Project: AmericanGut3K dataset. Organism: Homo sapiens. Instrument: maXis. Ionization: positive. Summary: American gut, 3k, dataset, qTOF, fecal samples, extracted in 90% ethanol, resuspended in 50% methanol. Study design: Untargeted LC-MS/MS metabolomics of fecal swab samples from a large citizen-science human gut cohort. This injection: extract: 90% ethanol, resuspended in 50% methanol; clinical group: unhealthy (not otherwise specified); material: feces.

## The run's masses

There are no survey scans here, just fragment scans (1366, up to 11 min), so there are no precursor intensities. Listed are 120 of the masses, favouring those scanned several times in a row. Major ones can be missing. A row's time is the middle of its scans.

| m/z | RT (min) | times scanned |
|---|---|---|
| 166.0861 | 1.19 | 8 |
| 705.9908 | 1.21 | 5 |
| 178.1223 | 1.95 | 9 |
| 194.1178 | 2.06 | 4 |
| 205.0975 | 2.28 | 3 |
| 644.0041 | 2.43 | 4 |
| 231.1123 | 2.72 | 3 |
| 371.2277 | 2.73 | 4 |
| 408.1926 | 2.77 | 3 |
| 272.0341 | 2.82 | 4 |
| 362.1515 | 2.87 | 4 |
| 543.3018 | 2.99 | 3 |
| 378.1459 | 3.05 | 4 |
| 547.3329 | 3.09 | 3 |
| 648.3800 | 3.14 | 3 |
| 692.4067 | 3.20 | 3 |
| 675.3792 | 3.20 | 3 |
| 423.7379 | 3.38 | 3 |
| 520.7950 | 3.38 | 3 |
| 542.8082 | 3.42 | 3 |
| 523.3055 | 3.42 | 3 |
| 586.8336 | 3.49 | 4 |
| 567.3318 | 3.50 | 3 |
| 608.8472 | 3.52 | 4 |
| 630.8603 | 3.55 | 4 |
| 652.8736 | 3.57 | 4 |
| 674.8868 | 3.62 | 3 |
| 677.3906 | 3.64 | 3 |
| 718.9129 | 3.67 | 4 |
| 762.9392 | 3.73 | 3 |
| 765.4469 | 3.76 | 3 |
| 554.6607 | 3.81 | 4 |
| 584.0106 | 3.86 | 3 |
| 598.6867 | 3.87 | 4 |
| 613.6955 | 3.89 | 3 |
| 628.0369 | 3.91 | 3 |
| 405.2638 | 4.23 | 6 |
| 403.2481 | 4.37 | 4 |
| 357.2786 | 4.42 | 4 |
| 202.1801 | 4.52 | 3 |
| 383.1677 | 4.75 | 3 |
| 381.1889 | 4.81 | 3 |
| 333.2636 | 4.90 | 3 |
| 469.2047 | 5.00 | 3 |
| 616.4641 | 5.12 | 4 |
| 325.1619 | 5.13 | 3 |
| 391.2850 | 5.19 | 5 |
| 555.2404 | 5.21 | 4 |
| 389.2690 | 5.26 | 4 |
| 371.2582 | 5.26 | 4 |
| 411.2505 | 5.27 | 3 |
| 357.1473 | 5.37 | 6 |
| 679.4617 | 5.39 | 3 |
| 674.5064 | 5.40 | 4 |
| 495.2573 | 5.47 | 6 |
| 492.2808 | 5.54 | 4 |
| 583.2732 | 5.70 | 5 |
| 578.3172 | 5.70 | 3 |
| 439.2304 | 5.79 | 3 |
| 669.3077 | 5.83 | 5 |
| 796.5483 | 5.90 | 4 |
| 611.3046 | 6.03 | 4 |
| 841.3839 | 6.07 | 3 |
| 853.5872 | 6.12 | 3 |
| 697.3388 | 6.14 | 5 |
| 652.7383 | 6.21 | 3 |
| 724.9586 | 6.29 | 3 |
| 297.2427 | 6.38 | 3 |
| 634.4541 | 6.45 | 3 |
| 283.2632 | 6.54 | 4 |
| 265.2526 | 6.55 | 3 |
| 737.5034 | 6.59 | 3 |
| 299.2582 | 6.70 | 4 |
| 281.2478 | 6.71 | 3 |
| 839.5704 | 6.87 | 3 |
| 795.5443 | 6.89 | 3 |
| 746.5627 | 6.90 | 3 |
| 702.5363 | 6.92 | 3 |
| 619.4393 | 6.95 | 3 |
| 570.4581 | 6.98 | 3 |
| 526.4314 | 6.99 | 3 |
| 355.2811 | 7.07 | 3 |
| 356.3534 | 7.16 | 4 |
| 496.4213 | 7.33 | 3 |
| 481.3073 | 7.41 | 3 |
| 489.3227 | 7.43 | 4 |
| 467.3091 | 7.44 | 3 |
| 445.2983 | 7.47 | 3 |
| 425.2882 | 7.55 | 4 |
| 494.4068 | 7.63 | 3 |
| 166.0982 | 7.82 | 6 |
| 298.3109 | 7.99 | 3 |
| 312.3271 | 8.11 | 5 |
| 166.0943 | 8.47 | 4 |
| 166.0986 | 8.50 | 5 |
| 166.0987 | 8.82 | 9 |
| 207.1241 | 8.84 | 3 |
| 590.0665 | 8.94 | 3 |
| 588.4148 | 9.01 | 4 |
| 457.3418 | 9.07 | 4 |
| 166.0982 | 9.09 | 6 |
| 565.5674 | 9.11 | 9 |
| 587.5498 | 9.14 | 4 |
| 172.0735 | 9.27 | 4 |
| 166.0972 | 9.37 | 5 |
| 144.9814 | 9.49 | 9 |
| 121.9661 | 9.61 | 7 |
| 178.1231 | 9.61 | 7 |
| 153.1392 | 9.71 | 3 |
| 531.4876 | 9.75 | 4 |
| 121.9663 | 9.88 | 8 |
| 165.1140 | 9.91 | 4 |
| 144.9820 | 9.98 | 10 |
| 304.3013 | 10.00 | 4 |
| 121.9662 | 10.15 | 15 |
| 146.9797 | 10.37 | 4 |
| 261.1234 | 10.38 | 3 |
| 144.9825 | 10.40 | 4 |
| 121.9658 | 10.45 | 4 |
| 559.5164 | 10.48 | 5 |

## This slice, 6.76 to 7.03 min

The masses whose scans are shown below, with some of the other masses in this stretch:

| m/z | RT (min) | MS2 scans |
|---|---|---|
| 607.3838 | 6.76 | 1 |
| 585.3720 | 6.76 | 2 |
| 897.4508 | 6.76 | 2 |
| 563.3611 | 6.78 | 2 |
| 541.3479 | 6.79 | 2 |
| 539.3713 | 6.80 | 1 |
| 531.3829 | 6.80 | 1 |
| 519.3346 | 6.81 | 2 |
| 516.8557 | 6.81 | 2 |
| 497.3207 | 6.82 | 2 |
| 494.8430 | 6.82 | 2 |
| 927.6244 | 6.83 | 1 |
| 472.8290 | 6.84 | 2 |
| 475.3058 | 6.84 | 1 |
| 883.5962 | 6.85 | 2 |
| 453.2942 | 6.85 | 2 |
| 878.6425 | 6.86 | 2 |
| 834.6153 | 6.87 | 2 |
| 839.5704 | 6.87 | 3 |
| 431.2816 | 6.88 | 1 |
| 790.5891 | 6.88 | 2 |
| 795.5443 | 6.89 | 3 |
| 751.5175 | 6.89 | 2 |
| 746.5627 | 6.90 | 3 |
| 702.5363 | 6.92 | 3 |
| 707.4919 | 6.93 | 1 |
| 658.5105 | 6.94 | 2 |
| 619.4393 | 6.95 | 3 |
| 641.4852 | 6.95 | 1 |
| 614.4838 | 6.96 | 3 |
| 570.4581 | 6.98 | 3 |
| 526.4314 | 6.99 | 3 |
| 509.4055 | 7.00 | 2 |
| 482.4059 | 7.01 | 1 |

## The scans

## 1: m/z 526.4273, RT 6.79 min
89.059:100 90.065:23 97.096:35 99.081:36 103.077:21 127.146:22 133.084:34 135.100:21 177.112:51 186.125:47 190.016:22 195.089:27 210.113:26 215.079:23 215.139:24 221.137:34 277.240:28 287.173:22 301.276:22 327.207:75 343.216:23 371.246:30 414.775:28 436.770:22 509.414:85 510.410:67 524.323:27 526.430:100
Best ion formula, uncertain: C27H60NO8+. This scan alone may not settle the call.

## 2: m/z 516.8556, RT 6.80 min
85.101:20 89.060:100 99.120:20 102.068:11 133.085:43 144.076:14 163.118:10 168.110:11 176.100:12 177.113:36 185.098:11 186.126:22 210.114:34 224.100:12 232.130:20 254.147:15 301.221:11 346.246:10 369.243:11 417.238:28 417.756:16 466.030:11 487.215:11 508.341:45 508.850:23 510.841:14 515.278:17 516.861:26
By mass alone: 144.076 C5H10N3O2+, 89.060 C4H9O2+, 85.101 C6H13+. Often a marker: 89.060 (polyethylene glycol unit); isomers are possible.

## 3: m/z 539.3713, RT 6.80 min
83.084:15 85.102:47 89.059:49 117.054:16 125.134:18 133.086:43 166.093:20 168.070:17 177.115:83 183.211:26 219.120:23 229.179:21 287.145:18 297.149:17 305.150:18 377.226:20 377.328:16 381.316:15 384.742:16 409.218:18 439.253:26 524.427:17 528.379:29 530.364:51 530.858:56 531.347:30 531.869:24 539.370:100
By mass alone: 133.086 C6H13O3+, 117.054 C5H9O3+, 89.059 C4H9O2+, 85.102 C6H13+. Often a marker: 133.086 (polyethylene glycol unit), 89.059 (polyethylene glycol unit); isomers are possible.

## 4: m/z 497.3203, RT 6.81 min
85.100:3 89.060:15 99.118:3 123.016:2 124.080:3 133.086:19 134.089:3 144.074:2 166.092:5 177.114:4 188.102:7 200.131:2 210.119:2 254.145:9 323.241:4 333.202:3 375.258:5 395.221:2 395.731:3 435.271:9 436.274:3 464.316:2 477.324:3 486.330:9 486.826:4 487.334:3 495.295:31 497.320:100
By mass alone: 133.086 C6H13O3+, 89.060 C4H9O2+. Often a marker: 133.086 (polyethylene glycol unit), 89.060 (polyethylene glycol unit); isomers are possible.

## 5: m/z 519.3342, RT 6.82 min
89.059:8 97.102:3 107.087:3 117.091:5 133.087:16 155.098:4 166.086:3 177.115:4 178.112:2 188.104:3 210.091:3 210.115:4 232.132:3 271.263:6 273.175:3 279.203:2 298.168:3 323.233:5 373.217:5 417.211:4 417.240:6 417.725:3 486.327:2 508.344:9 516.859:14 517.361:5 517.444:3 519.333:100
By mass alone: 97.102 C7H13+, 89.059 C4H9O2+. Often a marker: 89.059 (polyethylene glycol unit); isomers are possible.

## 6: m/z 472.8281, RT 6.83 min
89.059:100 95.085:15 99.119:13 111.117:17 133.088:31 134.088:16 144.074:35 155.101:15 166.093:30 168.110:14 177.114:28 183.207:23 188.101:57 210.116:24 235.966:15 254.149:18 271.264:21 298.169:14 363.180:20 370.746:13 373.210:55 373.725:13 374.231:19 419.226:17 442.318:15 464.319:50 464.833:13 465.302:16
By mass alone: 111.117 C8H15+, 95.085 C7H11+, 89.059 C4H9O2+. Often a marker: 89.059 (polyethylene glycol unit); isomers are possible.

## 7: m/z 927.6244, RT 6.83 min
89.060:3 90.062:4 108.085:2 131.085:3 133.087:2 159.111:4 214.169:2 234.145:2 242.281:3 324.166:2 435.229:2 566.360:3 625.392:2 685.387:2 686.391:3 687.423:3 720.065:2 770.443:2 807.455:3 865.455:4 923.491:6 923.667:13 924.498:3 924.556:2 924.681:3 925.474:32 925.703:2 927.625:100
By mass alone: 131.085 C10H11+, 89.060 C4H9O2+.

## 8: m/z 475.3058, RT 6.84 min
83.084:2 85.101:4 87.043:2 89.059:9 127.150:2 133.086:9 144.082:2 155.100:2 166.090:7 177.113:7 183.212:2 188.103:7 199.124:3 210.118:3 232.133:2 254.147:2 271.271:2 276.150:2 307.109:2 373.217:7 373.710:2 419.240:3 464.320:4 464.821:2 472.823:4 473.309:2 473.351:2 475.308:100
By mass alone: 133.086 C6H13O3+, 89.059 C4H9O2+, 87.043 C4H7O2+, 85.101 C6H13+. Often a marker: 133.086 (polyethylene glycol unit), 89.059 (polyethylene glycol unit); isomers are possible.

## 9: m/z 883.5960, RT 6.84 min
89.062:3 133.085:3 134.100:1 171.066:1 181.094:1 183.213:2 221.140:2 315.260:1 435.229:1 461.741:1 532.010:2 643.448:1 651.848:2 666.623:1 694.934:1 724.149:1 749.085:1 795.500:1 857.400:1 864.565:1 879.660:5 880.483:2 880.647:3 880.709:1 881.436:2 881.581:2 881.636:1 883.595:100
Best ion formula, uncertain: C43H88NaO16+. This ion alone may not settle the call.

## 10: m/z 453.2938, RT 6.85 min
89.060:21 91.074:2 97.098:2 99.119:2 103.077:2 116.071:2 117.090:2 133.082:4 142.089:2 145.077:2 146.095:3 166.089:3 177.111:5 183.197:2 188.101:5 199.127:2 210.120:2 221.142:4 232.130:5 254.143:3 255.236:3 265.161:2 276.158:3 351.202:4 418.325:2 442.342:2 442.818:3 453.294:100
By mass alone: 116.071 C5H10NO2+, 91.074 C4H11O2+, 89.060 C4H9O2+. Often a marker: 89.060 (polyethylene glycol unit); isomers are possible.

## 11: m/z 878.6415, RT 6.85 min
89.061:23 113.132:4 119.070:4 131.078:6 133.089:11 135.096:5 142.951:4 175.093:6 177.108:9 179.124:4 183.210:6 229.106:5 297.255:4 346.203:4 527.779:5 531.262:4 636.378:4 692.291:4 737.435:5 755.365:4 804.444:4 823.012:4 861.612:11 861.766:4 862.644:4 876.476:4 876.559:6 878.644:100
Best ion formula, uncertain: C43H92NO16+. This scan alone may not settle the call.

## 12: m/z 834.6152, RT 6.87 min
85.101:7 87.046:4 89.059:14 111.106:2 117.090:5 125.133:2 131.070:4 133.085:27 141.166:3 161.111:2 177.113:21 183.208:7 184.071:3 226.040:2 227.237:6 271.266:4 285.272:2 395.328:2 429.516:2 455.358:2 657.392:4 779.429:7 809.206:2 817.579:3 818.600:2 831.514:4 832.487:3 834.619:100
Best ion formula, uncertain: C41H88NO15+. Confidence 0.65.
Peaks:
85.101 C6H13+
89.059 C4H9O2+
117.090 C6H13O2+
125.133 C9H17+
131.070 C6H11O3+
133.085 C6H13O3+
177.113 C8H17O4+
227.237 C15H31O+
395.328 C28H43O+
834.619 C41H88NO15+ precursor
Possible structures for C41H84O15 [M+NH4]+ (probability):
CCCCCCCCCCCCCOCCOCCOCCOCCOCCOCCOCCOCCOCCOCCOCCOCCOCCOCCO, p=20%
not listed, p=80%

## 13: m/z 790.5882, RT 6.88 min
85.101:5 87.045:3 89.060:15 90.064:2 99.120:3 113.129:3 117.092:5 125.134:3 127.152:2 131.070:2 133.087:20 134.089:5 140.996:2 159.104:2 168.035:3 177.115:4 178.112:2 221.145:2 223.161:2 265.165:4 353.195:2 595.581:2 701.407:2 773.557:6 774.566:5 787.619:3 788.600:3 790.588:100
Composition C39H84NO14+; not identified further. This scan alone may not settle the call.

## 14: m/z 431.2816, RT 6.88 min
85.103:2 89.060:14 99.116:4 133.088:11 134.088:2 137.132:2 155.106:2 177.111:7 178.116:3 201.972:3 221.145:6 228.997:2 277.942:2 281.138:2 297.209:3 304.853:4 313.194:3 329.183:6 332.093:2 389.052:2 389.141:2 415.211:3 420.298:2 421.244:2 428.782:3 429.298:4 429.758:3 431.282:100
By mass alone: 137.132 C10H17+, 99.116 C7H15+, 89.060 C4H9O2+. Often a marker: 89.060 (polyethylene glycol unit); isomers are possible.

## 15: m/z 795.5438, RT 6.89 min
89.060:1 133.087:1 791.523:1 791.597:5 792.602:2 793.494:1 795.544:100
Best ion formula, uncertain: C39H80NaO14+. This ion alone may not settle the call.

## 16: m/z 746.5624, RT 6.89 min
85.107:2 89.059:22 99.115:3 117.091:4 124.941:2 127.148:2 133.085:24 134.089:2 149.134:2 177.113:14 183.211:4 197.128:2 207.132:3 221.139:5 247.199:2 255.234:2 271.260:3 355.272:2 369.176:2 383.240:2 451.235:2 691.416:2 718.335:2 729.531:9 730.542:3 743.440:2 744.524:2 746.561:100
C37H80NO13+; most likely C37H76O13 as [M+NH4]+. No structure assigned. Confidence 0.75. Likely class: Organooxygen compounds.
Peaks:
89.059 C4H9O2+
117.091 C6H13O2+
127.148 C9H19+
133.085 C6H13O3+
177.113 C8H17O4+
183.211 C13H27+
221.139 C10H21O5+
369.176 C15H29O10+
383.240 C21H35O6+
729.531 C37H77O13+ (NH3 lost)
746.561 C37H80NO13+ precursor
Possible structures for C37H76O13 [M+NH4]+ (probability):
CCCCCCCCCCCCCOCCOCCOCCOCCOCCOCCOCCOCCOCCOCCOCCOCCO, p=21%
CC(C)CCCCCCCCCCOCCOCCOCCOCCOCCOCCOCCOCCOCCOCCOCCOCCO, p=5%
not listed, p=74%

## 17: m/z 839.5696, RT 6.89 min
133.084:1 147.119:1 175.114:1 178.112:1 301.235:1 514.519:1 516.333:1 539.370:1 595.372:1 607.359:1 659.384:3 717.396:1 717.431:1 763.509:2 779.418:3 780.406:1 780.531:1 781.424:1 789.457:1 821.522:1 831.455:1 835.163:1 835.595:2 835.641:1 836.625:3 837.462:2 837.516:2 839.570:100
Best ion formula, uncertain: C41H84NaO15+. This ion alone may not settle the call.

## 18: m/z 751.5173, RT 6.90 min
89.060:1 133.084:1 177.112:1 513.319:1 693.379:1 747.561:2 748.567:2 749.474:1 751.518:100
Appears at about the same time as scan 16, and the two masses fit one molecule, C37H76O13, as [M+NH4]+ there and [M+Na]+ here. The ion is then C37H76NaO13+.

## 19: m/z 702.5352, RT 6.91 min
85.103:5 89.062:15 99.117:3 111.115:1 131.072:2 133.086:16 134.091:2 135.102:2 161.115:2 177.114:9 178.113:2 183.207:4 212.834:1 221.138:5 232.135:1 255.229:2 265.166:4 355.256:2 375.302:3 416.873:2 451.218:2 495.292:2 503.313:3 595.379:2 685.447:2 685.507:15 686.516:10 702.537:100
Best ion formula, uncertain: C35H76NO12+. This scan alone may not settle the call. Confidence 0.74.
Peaks:
99.117 C7H15+
133.086 C6H13O3+
135.102 C6H15O3+
177.114 C11H15NO+•
221.138 C10H21O5+
265.166 C12H25O6+
375.302 C28H39+
685.507 C35H73O12+ (NH3 lost)
702.537 C35H76NO12+ precursor

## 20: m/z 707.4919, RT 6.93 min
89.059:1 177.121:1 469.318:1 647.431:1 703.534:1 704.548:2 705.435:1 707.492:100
Best ion formula, uncertain: C35H72NaO12+. This ion alone may not settle the call.

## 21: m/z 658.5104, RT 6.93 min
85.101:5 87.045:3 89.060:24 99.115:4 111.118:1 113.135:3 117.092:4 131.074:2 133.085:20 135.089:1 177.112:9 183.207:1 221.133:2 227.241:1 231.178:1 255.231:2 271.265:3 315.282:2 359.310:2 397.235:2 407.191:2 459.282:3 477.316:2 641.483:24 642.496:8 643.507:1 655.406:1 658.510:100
[M+NH4]+ of C33H68O11; a weak lead is C13-Alcohol-10-ethoxylate, CCCCCCCCCCCCCOCCOCCOCCOCCOCCOCCOCCOCCOCCOCCO or something close to it. Confidence 0.52. Likely class: Organooxygen compounds.
Peaks:
85.101 C6H13+
89.060 C4H9O2+
133.085 C6H13O3+
177.112 C8H17O4+
221.133 C17H17+
255.231 C16H31O2+
641.483 C33H69O11+ (NH3 lost)
658.510 C33H72NO11+ precursor
Possible structures for C33H68O11 [M+NH4]+ (probability):
C13-Alcohol-10-ethoxylate, CCCCCCCCCCCCCOCCOCCOCCOCCOCCOCCOCCOCCOCCOCCO, p=40%
CC(C)CCCCCCCCCCOCCOCCOCCOCCOCCOCCOCCOCCOCCOCCO, p=7%
not listed, p=53%

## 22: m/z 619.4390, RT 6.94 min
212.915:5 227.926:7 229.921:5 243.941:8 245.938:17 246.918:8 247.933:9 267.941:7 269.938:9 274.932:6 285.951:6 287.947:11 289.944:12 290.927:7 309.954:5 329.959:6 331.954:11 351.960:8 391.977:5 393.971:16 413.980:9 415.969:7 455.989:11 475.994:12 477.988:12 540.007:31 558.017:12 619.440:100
Best ion formula, uncertain: C31H64NaO10+. This ion alone may not settle the call. Some main peaks are unassigned, so the spectrum may be mixed.

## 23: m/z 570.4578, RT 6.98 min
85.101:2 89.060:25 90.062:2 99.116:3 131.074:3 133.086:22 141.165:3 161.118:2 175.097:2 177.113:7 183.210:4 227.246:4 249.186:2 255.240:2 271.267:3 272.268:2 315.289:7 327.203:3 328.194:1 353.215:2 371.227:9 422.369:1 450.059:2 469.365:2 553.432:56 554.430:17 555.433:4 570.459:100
C29H64NO9+; most likely C29H60O9 as [M+NH4]+. No structure assigned. Confidence 0.93. Likely class: Organooxygen compounds.
Peaks:
85.101 C6H13+
89.060 C4H9O2+
99.116 C7H15+
133.086 C6H13O3+
177.113 C11H15NO+•
183.210 C13H27+
371.227 C16H35O9+
553.432 C29H61O9+ (NH3 lost)
570.459 C29H64NO9+ precursor
Possible structures for C29H60O9 [M+NH4]+ (probability):
CCCCCCCCCCCCCOCCOCCOCCOCCOCCOCCOCCOCCO, p=33%
CC(C)CCCCCCCCCCOCCOCCOCCOCCOCCOCCOCCOCCO, p=7%
not listed, p=60%

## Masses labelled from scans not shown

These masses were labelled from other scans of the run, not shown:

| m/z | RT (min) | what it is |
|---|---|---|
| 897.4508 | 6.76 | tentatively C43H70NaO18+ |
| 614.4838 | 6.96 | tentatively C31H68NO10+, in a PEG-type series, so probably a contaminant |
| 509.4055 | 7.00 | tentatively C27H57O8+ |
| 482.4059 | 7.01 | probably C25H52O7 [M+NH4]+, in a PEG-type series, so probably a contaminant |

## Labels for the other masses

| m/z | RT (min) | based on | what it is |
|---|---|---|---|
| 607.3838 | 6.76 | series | probably an ethoxylated polymer, one of a series with steps of C2H4O |
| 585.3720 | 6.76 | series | probably an ethoxylated polymer, one of a series with steps of C2H4O |
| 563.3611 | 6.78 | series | probably an ethoxylated polymer, one of a series with steps of C2H4O |
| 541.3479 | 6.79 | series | probably an ethoxylated polymer, one of a series with steps of C2H4O |
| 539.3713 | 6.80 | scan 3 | not assigned |
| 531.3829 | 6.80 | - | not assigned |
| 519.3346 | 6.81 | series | probably an ethoxylated polymer, one of a series with steps of C2H4O |
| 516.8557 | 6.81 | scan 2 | not assigned |
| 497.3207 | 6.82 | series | probably an ethoxylated polymer, one of a series with steps of C2H4O |
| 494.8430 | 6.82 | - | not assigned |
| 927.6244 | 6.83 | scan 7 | not assigned |
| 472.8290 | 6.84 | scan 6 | not assigned |
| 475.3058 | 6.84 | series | probably an ethoxylated polymer, one of a series with steps of C2H4O |
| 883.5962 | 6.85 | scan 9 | tentatively C43H88NaO16+ |
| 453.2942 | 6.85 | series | probably an ethoxylated polymer, one of a series with steps of C2H4O |
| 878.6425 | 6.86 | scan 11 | tentatively C43H92NO16+, in a PEG-type series, so probably a contaminant |
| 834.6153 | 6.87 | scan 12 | tentatively C41H88NO15+, in a PEG-type series, so probably a contaminant |
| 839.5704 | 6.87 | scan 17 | tentatively C41H84NaO15+ |
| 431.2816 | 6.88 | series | probably an ethoxylated polymer, one of a series with steps of C2H4O |
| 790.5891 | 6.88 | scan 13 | probably C39H84NO14+, in a PEG-type series, so probably a contaminant |
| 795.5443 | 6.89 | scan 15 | tentatively C39H80NaO14+ |
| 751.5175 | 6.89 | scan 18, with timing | probably [M+Na]+ of the molecule that gives 746.5627 (C37H76O13), in a PEG-type series, so probably a contaminant |
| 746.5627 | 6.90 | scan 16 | probably C37H76O13 [M+NH4]+, in a PEG-type series, so probably a contaminant |
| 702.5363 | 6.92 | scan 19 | tentatively C35H76NO12+, in a PEG-type series, so probably a contaminant |
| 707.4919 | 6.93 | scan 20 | tentatively C35H72NaO12+ |
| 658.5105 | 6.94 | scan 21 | tentatively C13-Alcohol-10-ethoxylate or an isomer, C33H68O11 [M+NH4]+, usually a lab contaminant |
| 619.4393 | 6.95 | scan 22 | tentatively C31H64NaO10+ (the spectrum may be mixed) |
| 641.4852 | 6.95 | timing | probably [M+H]+ of the molecule that gives 658.5105 (tentatively C13-Alcohol-10-ethoxylate or an isomer), usually a lab contaminant |
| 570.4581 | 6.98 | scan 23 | probably C29H60O9 [M+NH4]+, in a PEG-type series, so probably a contaminant |
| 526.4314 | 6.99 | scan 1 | tentatively C27H60NO8+, in a PEG-type series, so probably a contaminant |

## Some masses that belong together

- At 6.90 min, 2 masses probably come from one molecule, C37H76O13, in a PEG-type series, so probably a contaminant: 746.5627 [M+NH4]+ and 751.5175 [M+Na]+.
- At 6.94 min, 2 masses probably come from one molecule, tentatively C13-Alcohol-10-ethoxylate or an isomer (C33H68O11), usually a lab contaminant: 658.5105 [M+NH4]+ and 641.4852 [M+H]+.